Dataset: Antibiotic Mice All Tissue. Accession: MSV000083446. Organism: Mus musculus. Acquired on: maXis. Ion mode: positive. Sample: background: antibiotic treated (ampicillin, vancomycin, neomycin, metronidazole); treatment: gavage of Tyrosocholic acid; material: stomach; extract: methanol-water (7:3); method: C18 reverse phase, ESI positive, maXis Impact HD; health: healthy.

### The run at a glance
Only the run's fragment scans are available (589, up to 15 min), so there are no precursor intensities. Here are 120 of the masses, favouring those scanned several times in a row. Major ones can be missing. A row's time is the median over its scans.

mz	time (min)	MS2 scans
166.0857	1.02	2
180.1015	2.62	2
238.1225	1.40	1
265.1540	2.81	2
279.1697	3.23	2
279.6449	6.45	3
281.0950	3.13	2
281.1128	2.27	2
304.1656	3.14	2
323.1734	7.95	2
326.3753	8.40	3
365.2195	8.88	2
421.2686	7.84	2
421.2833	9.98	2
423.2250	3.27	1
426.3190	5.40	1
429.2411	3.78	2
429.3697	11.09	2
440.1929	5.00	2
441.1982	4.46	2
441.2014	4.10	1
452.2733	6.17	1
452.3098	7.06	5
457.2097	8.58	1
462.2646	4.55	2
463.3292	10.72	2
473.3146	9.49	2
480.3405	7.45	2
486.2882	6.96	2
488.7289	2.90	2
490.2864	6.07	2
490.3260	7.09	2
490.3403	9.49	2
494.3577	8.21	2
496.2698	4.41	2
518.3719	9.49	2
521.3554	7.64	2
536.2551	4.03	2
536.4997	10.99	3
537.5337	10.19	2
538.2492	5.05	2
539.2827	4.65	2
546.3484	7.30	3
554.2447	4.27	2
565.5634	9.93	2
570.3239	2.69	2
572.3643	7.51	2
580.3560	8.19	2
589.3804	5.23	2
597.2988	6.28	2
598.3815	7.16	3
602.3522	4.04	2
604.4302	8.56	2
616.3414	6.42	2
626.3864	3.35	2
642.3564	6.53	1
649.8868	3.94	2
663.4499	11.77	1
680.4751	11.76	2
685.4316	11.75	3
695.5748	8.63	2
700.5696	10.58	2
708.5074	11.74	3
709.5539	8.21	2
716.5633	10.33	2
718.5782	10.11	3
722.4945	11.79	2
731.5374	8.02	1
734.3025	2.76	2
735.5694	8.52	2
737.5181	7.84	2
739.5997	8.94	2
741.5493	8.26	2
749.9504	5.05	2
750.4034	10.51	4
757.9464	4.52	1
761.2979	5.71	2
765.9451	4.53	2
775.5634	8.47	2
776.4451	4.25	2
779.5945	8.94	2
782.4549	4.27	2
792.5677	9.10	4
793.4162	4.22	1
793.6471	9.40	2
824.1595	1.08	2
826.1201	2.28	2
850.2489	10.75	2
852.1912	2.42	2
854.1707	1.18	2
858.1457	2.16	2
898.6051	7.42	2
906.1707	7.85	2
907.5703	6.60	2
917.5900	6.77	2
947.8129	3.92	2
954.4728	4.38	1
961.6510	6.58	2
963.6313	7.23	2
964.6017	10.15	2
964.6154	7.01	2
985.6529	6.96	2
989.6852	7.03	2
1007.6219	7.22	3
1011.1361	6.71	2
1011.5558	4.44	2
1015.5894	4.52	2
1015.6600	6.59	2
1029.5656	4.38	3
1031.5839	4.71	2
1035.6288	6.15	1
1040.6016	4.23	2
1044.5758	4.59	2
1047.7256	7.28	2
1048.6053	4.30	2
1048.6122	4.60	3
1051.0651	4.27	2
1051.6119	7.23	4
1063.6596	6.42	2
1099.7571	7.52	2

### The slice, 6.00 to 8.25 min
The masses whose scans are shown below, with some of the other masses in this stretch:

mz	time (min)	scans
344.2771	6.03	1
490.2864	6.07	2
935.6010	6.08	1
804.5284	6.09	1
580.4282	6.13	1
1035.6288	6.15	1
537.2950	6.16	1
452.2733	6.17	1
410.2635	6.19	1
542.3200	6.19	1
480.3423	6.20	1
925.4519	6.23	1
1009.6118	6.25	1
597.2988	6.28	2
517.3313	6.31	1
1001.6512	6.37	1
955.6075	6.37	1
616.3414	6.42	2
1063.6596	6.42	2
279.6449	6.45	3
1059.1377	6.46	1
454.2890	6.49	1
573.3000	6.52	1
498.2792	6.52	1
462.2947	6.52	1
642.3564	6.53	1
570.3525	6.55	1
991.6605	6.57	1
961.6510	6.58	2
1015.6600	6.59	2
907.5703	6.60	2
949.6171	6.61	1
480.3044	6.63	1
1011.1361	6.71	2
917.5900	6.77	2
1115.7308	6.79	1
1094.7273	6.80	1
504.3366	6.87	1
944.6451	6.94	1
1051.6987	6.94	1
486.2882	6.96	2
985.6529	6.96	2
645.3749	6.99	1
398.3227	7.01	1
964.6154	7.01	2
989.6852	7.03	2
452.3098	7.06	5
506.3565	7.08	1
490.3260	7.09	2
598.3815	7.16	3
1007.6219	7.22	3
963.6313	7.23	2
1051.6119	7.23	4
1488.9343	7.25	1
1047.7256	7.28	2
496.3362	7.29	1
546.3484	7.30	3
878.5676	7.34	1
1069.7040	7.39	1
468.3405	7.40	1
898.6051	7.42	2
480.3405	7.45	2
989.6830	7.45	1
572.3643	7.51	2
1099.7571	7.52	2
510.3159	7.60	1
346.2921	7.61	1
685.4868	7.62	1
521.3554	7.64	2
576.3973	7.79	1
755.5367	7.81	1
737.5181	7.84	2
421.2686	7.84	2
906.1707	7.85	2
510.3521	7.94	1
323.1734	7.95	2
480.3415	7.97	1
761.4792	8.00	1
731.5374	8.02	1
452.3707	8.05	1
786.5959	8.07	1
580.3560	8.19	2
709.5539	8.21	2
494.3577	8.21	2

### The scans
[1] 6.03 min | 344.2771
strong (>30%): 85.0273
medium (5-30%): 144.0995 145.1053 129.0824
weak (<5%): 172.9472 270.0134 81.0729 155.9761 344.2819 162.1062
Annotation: The ion is C19H38NO4+. Estimated probability 0.99. Class: Fatty Acyls.
Peak formulas, by exact mass: 85.0273 C4H5O2+ | 344.2819 C19H38NO4+ (precursor)

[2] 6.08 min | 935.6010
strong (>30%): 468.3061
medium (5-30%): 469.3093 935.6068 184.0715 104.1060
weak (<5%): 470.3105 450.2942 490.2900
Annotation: The ion is C44H93N2O14P2+. Estimated probability 0.98. Class: Glycerophospholipids.
Peak formulas, by exact mass: 104.1060 C5H14NO+ | 184.0715 C5H15NO4P+ | 935.6068 C44H93N2O14P2+ (precursor)

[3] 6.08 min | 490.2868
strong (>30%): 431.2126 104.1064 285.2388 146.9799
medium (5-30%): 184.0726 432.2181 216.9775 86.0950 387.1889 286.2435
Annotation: Tentative: LPC 14:0 (C22H46NO7P, [M+Na]+). Compound class: lysophosphatidylcholine.
Peak formulas, by exact mass: 86.0950 C5H12N+ | 104.1064 C5H14NO+ | 146.9799 C2H5NaO4P+ | 285.2388 C17H33O3+ | 387.1889 C17H33NaO6P+ | 431.2126 C19H37NaO7P+ (C3H9N lost)

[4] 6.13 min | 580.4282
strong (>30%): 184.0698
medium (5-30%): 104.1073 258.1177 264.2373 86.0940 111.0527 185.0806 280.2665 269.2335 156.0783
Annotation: Ion C30H63NO7P+, likely [M+H]+ of C30H62NO7P; structure open.

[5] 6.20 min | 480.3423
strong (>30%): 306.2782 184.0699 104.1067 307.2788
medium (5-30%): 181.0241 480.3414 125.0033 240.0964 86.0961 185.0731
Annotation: The ion is C24H51NO6P+.

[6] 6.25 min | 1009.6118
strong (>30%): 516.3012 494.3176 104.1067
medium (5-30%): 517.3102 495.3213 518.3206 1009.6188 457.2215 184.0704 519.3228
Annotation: Tentative composition C48H96N2NaO14P2+. Estimated probability 0.54.
Peak formulas, by exact mass: 104.1067 C5H14NO+ | 1009.6188 C48H96N2NaO14P2+ (precursor)

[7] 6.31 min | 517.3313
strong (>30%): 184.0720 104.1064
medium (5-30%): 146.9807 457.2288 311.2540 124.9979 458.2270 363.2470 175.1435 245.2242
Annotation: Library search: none. No formula scored well. By mass alone: 104.1064 C5H14NO+.

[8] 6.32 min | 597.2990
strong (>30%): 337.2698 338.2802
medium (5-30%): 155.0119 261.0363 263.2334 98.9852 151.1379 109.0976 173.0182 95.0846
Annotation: A weak lead: LPI 18:2, C27H49O12P, [M+H]+. A better scan would help confirm this. Estimated probability 0.60.
Peak formulas, by exact mass: 95.0846 C7H11+ | 263.2334 C18H31O+ | 337.2698 C21H37O3+

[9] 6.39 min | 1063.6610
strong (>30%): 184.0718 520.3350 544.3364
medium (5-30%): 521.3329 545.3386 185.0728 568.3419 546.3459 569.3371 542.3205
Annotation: Tentative composition C52H100N2NaO14P2+. What was isolated is the M+2 isotope of that ion.

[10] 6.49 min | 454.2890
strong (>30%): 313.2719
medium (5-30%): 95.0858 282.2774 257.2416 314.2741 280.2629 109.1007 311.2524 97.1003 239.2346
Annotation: The ion is C21H45NO7P+. Estimated probability 1.00. Class: Glycerophospholipids.
Peak formulas, by exact mass: 95.0858 C7H11+ | 97.1003 C7H13+ | 109.1007 C8H13+ | 239.2346 C16H31O+ | 280.2629 C18H34NO+ | 282.2774 C18H36NO+ | 313.2719 C19H37O3+

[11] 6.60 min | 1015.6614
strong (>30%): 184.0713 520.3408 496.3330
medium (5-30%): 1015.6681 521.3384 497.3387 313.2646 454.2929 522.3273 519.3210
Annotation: A weak lead: LPC 17:1, C25H50NO7P, [2M+H]+. This ion alone may not settle the call. Estimated probability 0.59.
Peak formulas, by exact mass: 184.0713 C5H15NO4P+ | 1015.6681 C50H101N2O14P2+ (precursor)

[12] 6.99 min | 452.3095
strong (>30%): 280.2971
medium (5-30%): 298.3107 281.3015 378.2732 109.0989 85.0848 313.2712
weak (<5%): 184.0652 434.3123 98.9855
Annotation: A weak lead: LPE O-17:1, C22H46NO6P, [M+H]+. Estimated probability 0.60.
Peak formulas, by exact mass: 280.2971 C19H38N+ | 298.3107 C19H40NO+ | 313.2712 C19H37O3+ | 378.2732 C19H41NO4P+ (C3H6O2 lost)

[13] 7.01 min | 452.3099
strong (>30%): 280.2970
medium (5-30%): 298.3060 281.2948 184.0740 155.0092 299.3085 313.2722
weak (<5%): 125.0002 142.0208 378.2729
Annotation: Likely the lipid LPE O-17:1 (C22H46NO6P, [M+H]+). Estimated probability 0.87.
Peak formulas, by exact mass: 125.0002 C2H6O4P+ | 155.0092 C3H8O5P+ | 280.2970 C19H38N+ | 313.2722 C19H37O3+

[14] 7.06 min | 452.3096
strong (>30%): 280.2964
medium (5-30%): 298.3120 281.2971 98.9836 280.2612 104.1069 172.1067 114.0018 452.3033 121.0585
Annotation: A weak lead: LPE O-17:1, C22H46NO6P, [M+H]+. Estimated probability 0.79.
Peak formulas, by exact mass: 98.9836 H4O4P+ | 104.1069 C5H14NO+ | 280.2612 C18H34NO+ | 280.2964 C19H38N+

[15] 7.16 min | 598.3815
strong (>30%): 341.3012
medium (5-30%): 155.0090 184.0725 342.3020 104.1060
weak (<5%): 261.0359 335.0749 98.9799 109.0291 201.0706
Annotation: A weak lead: LPC 24:5, C32H56NO7P, [M+H]+. A better scan would help confirm this. Estimated probability 0.57.
Peak formulas, by exact mass: 104.1060 C5H14NO+ | 155.0090 C3H8O5P+ | 184.0725 C5H15NO4P+ | 341.3012 C21H41O3+

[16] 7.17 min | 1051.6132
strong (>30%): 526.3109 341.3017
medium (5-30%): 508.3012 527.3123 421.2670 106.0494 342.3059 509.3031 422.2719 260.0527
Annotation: The ion is C48H97N2O18P2+.

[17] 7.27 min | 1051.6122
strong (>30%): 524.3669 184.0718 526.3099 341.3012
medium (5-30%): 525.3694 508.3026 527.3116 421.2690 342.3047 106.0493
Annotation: Tentative composition C48H97N2O18P2+. Some main peaks are unassigned, so the spectrum may be mixed.

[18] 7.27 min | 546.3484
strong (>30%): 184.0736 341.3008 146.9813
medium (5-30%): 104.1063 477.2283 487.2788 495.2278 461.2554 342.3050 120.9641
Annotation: Tentative composition C26H54NNaO7P+. Estimated probability 0.84. Class: Glycerophospholipids.
Peak formulas, by exact mass: 104.1063 C5H14NO+ | 146.9813 C2H5NaO4P+ | 341.3008 C21H41O3+ | 487.2788 C23H45NaO7P+ (C3H9N lost)

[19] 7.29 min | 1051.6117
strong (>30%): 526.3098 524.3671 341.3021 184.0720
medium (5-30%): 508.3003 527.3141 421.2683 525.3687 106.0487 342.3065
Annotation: Tentative composition C48H97N2O18P2+. Some main peaks are unassigned, so the spectrum may be mixed.

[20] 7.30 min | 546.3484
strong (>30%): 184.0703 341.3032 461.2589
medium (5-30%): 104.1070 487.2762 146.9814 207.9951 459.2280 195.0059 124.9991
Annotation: Tentative composition C26H54NNaO7P+. Estimated probability 0.58. Class: Glycerophospholipids.
Peak formulas, by exact mass: 104.1070 C5H14NO+ | 146.9814 C2H5NaO4P+ | 341.3032 C21H41O3+ | 461.2589 C21H43NaO7P+ (C5H11N lost) | 487.2762 C23H45NaO7P+ (C3H9N lost)

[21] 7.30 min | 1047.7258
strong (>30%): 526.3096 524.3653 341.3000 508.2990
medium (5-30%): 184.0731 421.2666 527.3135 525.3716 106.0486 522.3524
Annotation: Tentative composition C52H109N2O14P2+. A better scan would help confirm this. Some main peaks are unassigned, so the spectrum may be mixed.

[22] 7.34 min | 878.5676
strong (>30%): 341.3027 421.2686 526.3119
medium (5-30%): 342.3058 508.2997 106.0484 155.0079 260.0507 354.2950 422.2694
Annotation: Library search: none. No formula scored well. By mass alone: 106.0484 C3H8NO3+.

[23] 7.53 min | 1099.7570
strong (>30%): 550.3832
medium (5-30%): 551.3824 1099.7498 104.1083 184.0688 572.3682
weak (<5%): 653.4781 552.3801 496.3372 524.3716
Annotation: The ion is C56H113N2O14P2+. This ion alone may not settle the call. Some main peaks are unassigned, so the spectrum may be mixed.

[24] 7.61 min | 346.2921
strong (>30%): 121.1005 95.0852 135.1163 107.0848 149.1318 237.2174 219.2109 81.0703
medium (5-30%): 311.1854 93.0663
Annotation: Ion C19H40NO4+, likely [M+NH4]+ of C19H36O4; structure open. Estimated probability 0.97. Class: Glycerolipids.
Peak formulas, by exact mass: 81.0703 C6H9+ | 95.0852 C7H11+ | 107.0848 C8H11+ | 121.1005 C9H13+ | 135.1163 C10H15+ | 149.1318 C11H17+ | 219.2109 C16H27+

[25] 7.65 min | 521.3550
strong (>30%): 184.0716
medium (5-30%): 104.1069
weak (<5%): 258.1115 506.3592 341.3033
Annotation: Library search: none. Tentative formulas, best first: C29H49N2O6+ 0.68; C26H53N2O6S+ 0.13. By mass alone: 104.1069 C5H14NO+.

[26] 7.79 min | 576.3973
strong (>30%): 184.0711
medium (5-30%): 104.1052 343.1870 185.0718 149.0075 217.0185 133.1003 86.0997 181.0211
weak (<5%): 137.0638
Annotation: lysophosphatidylcholine; LPC 22:2; C30H58NO7P; [M+H]+. The chain is known only by its carbons and double bonds.
Peak formulas, by exact mass: 104.1052 C5H14NO+ | 133.1003 C10H13+ | 184.0711 C5H15NO4P+ | 343.1870 C14H32O7P+

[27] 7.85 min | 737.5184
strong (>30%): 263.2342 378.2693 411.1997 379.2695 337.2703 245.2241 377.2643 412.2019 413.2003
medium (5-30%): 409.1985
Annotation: Likely the lipid SM 36:6;O3 (C41H73N2O7P, [M+H]+). A better scan would help confirm this. Estimated probability 0.70.
Peak formulas, by exact mass: 245.2241 C18H29+ | 263.2342 C18H31O+ | 411.1997 C20H32N2O5P+

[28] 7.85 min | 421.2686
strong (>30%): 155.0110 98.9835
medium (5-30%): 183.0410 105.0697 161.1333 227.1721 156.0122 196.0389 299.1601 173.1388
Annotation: Tentative composition C21H42O6P+. This ion alone may not settle the call.

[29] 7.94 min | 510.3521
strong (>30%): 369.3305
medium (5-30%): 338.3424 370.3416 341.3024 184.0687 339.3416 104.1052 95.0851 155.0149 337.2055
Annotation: The ion is C25H53NO7P+.

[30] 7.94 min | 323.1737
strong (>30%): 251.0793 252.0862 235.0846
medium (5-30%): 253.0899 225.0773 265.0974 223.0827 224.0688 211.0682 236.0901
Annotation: [M+H]+ of C20H22N2O2; a weak lead is 1-(methylamino)-4-(pentylamino)anthracene-9,10-dione, CCCCCNc1ccc(NC)c2c1C(=O)c1ccccc1C2=O or something close to it. Estimated probability 0.52. Class: Anthracenes.
Peak formulas, by exact mass: 224.0688 C14H10NO2+ (C6H13N lost) | 235.0846 C15H11N2O+ (C5H12O lost) | 251.0793 C15H11N2O2+ (C5H12 lost) | 265.0974 C16H13N2O2+ (C4H10 lost)
Structure candidates for C20H22N2O2 [M+H]+, most likely first: 1-(methylamino)-4-(pentylamino)anthracene-9,10-dione, CCCCCNc1ccc(NC)c2c1C(=O)c1ccccc1C2=O: 0.30 | something else: 0.70

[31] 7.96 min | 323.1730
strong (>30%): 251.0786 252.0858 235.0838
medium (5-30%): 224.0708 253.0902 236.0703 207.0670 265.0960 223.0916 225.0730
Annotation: [M+H]+ of C20H22N2O2; a weak lead is 1-(methylamino)-4-(pentylamino)anthracene-9,10-dione, CCCCCNc1ccc(NC)c2c1C(=O)c1ccccc1C2=O or something close to it. Estimated probability 0.51. Class: Anthracenes.
Peak formulas, by exact mass: 224.0708 C14H10NO2+ (C6H13N lost) | 235.0838 C15H11N2O+ (C5H12O lost) | 236.0703 C15H10NO2+ (C5H13N lost) | 251.0786 C15H11N2O2+ (C5H12 lost) | 265.0960 C16H13N2O2+ (C4H10 lost)
Structure candidates for C20H22N2O2 [M+H]+, most likely first: 1-(methylamino)-4-(pentylamino)anthracene-9,10-dione, CCCCCNc1ccc(NC)c2c1C(=O)c1ccccc1C2=O: 0.30 | something else: 0.70

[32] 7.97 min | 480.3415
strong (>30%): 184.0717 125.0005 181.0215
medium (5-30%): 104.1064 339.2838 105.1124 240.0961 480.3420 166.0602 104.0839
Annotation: Ion C24H51NO6P+, likely [M+H]+ of C24H50NO6P; structure open. Estimated probability 0.96. Class: Glycerophospholipids.
Peak formulas, by exact mass: 104.1064 C5H14NO+ | 184.0717 C5H15NO4P+ | 480.3420 C24H51NO6P+ (precursor)

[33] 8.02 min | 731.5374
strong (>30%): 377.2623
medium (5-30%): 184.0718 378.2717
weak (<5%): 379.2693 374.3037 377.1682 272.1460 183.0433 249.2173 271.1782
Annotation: The ion is C42H76NaO8+. Estimated probability 0.94.
Peak formulas, by exact mass: 377.2623 C21H38NaO4+

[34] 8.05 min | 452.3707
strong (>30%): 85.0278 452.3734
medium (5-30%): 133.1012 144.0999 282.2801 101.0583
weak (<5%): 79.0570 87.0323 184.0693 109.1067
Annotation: The ion is C27H50NO4+. Estimated probability 1.00. Class: Fatty Acyls.
Peak formulas, by exact mass: 85.0278 C4H5O2+ | 101.0583 C5H9O2+ | 133.1012 C10H13+ | 144.0999 C7H14NO2+ | 452.3734 C27H50NO4+ (precursor)

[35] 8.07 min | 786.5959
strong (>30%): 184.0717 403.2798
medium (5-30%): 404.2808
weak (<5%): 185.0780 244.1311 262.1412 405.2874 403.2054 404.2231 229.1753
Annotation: phosphatidylcholine; PC 36:2; C44H84NO8P; [M+H]+.
Peak formulas, by exact mass: 184.0717 C5H15NO4P+ | 262.1412 C15H20NO3+ | 403.2798 C25H39O4+

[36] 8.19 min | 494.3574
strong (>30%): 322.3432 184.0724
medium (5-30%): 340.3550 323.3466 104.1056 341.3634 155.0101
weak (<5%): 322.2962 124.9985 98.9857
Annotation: Ion C25H53NO6P+, likely [M+H]+ of C25H52NO6P; structure open. Estimated probability 0.98. Class: Glycerophospholipids.
Peak formulas, by exact mass: 104.1056 C5H14NO+ | 124.9985 C2H6O4P+ | 155.0101 C3H8O5P+ | 184.0724 C5H15NO4P+ | 322.3432 C22H44N+ | 340.3550 C22H46NO+

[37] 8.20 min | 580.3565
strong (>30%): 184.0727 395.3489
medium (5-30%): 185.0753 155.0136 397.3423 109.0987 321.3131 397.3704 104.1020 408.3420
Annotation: A weak lead: LPS 22:1, C28H54NO9P, [M+H]+. A better scan would help confirm this. Estimated probability 0.52.
Peak formulas, by exact mass: 184.0727 C5H15NO4P+ | 321.3131 C22H41O+ | 395.3489 C25H47O3+ | 408.3420 C25H46NO3+

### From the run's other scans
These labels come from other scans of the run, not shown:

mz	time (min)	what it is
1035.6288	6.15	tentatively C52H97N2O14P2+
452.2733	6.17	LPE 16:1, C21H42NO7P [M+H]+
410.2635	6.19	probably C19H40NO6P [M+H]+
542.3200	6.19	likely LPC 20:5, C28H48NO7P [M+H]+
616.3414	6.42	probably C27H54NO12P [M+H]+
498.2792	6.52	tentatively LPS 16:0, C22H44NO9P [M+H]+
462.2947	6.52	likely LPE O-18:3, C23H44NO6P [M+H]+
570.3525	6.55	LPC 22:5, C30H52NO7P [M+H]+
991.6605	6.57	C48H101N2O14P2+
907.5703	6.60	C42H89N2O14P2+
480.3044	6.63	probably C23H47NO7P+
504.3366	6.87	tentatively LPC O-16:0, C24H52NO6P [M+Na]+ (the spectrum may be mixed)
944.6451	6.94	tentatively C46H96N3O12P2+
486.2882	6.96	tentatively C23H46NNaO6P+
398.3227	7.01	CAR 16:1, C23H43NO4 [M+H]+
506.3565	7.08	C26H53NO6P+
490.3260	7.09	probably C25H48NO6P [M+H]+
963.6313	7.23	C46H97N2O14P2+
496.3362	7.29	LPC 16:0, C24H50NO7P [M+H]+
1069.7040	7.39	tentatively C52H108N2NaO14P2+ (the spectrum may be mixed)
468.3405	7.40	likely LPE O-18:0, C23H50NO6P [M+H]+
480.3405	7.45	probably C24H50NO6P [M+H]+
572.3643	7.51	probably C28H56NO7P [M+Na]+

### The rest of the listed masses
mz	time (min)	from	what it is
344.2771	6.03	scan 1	C19H38NO4+
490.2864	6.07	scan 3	tentatively LPC 14:0 or an isomer, C22H46NO7P [M+Na]+
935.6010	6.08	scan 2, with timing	probably [2M+H]+ of the molecule that gives 490.2864 (tentatively LPC 14:0 or an isomer)
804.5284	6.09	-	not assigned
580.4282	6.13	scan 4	probably C30H62NO7P [M+H]+
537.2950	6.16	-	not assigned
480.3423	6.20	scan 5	probably C24H51NO6P+
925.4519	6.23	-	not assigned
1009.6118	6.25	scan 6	tentatively C48H96N2NaO14P2+
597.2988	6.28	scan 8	tentatively LPI 18:2, C27H49O12P [M+H]+
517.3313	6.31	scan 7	not assigned
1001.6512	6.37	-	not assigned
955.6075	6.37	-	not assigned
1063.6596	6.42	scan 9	perhaps an isotope peak of C52H100N2NaO14P2+
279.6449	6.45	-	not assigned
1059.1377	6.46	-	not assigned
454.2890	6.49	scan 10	C21H45NO7P+
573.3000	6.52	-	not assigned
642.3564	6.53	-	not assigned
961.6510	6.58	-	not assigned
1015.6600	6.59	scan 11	tentatively LPC 17:1, C25H50NO7P [2M+H]+
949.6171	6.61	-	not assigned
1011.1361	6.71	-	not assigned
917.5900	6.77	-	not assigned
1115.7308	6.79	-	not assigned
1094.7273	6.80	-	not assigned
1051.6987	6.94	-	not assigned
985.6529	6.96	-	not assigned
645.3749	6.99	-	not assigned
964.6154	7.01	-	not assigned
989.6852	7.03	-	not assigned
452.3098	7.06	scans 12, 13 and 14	likely LPE O-17:1, C22H46NO6P [M+H]+
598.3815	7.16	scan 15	tentatively LPC 24:5, C32H56NO7P [M+H]+
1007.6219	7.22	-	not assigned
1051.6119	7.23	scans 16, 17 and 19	probably C48H97N2O18P2+
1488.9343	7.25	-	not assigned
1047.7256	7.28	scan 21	tentatively C52H109N2O14P2+ (the spectrum may be mixed)
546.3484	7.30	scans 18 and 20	tentatively C26H54NNaO7P+
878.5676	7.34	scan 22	not assigned
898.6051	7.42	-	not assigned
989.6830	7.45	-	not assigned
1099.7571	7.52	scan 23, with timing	probably [2M+H]+ of the molecule that gives 572.3643 (C28H56NO7P)
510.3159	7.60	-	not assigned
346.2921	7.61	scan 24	probably C19H36O4 [M+NH4]+
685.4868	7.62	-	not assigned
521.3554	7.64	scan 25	not assigned
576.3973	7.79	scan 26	LPC 22:2, C30H58NO7P [M+H]+
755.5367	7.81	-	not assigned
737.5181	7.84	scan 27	likely SM 36:6;O3, C41H73N2O7P [M+H]+
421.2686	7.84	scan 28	tentatively C21H42O6P+
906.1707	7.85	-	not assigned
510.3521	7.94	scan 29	probably C25H53NO7P+
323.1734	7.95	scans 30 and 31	tentatively 1-(methylamino)-4-(pentylamino)anthracene-9,10-dione or an isomer, C20H22N2O2 [M+H]+
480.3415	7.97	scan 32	probably C24H50NO6P [M+H]+
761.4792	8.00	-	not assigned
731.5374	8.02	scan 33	C42H76NaO8+
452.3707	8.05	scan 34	C27H50NO4+
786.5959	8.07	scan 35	PC 36:2, C44H84NO8P [M+H]+
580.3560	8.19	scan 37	tentatively LPS 22:1, C28H54NO9P [M+H]+
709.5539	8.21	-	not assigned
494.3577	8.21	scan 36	probably C25H52NO6P [M+H]+

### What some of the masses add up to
- At 6.07 min, 2 masses probably come from one molecule, tentatively LPC 14:0 or an isomer (C22H46NO7P): 490.2864 [M+Na]+ and 935.6010 [2M+H]+.
- At 7.51 min, 2 masses probably come from one molecule, C28H56NO7P: 572.3643 [M+Na]+ and 1099.7571 [2M+H]+.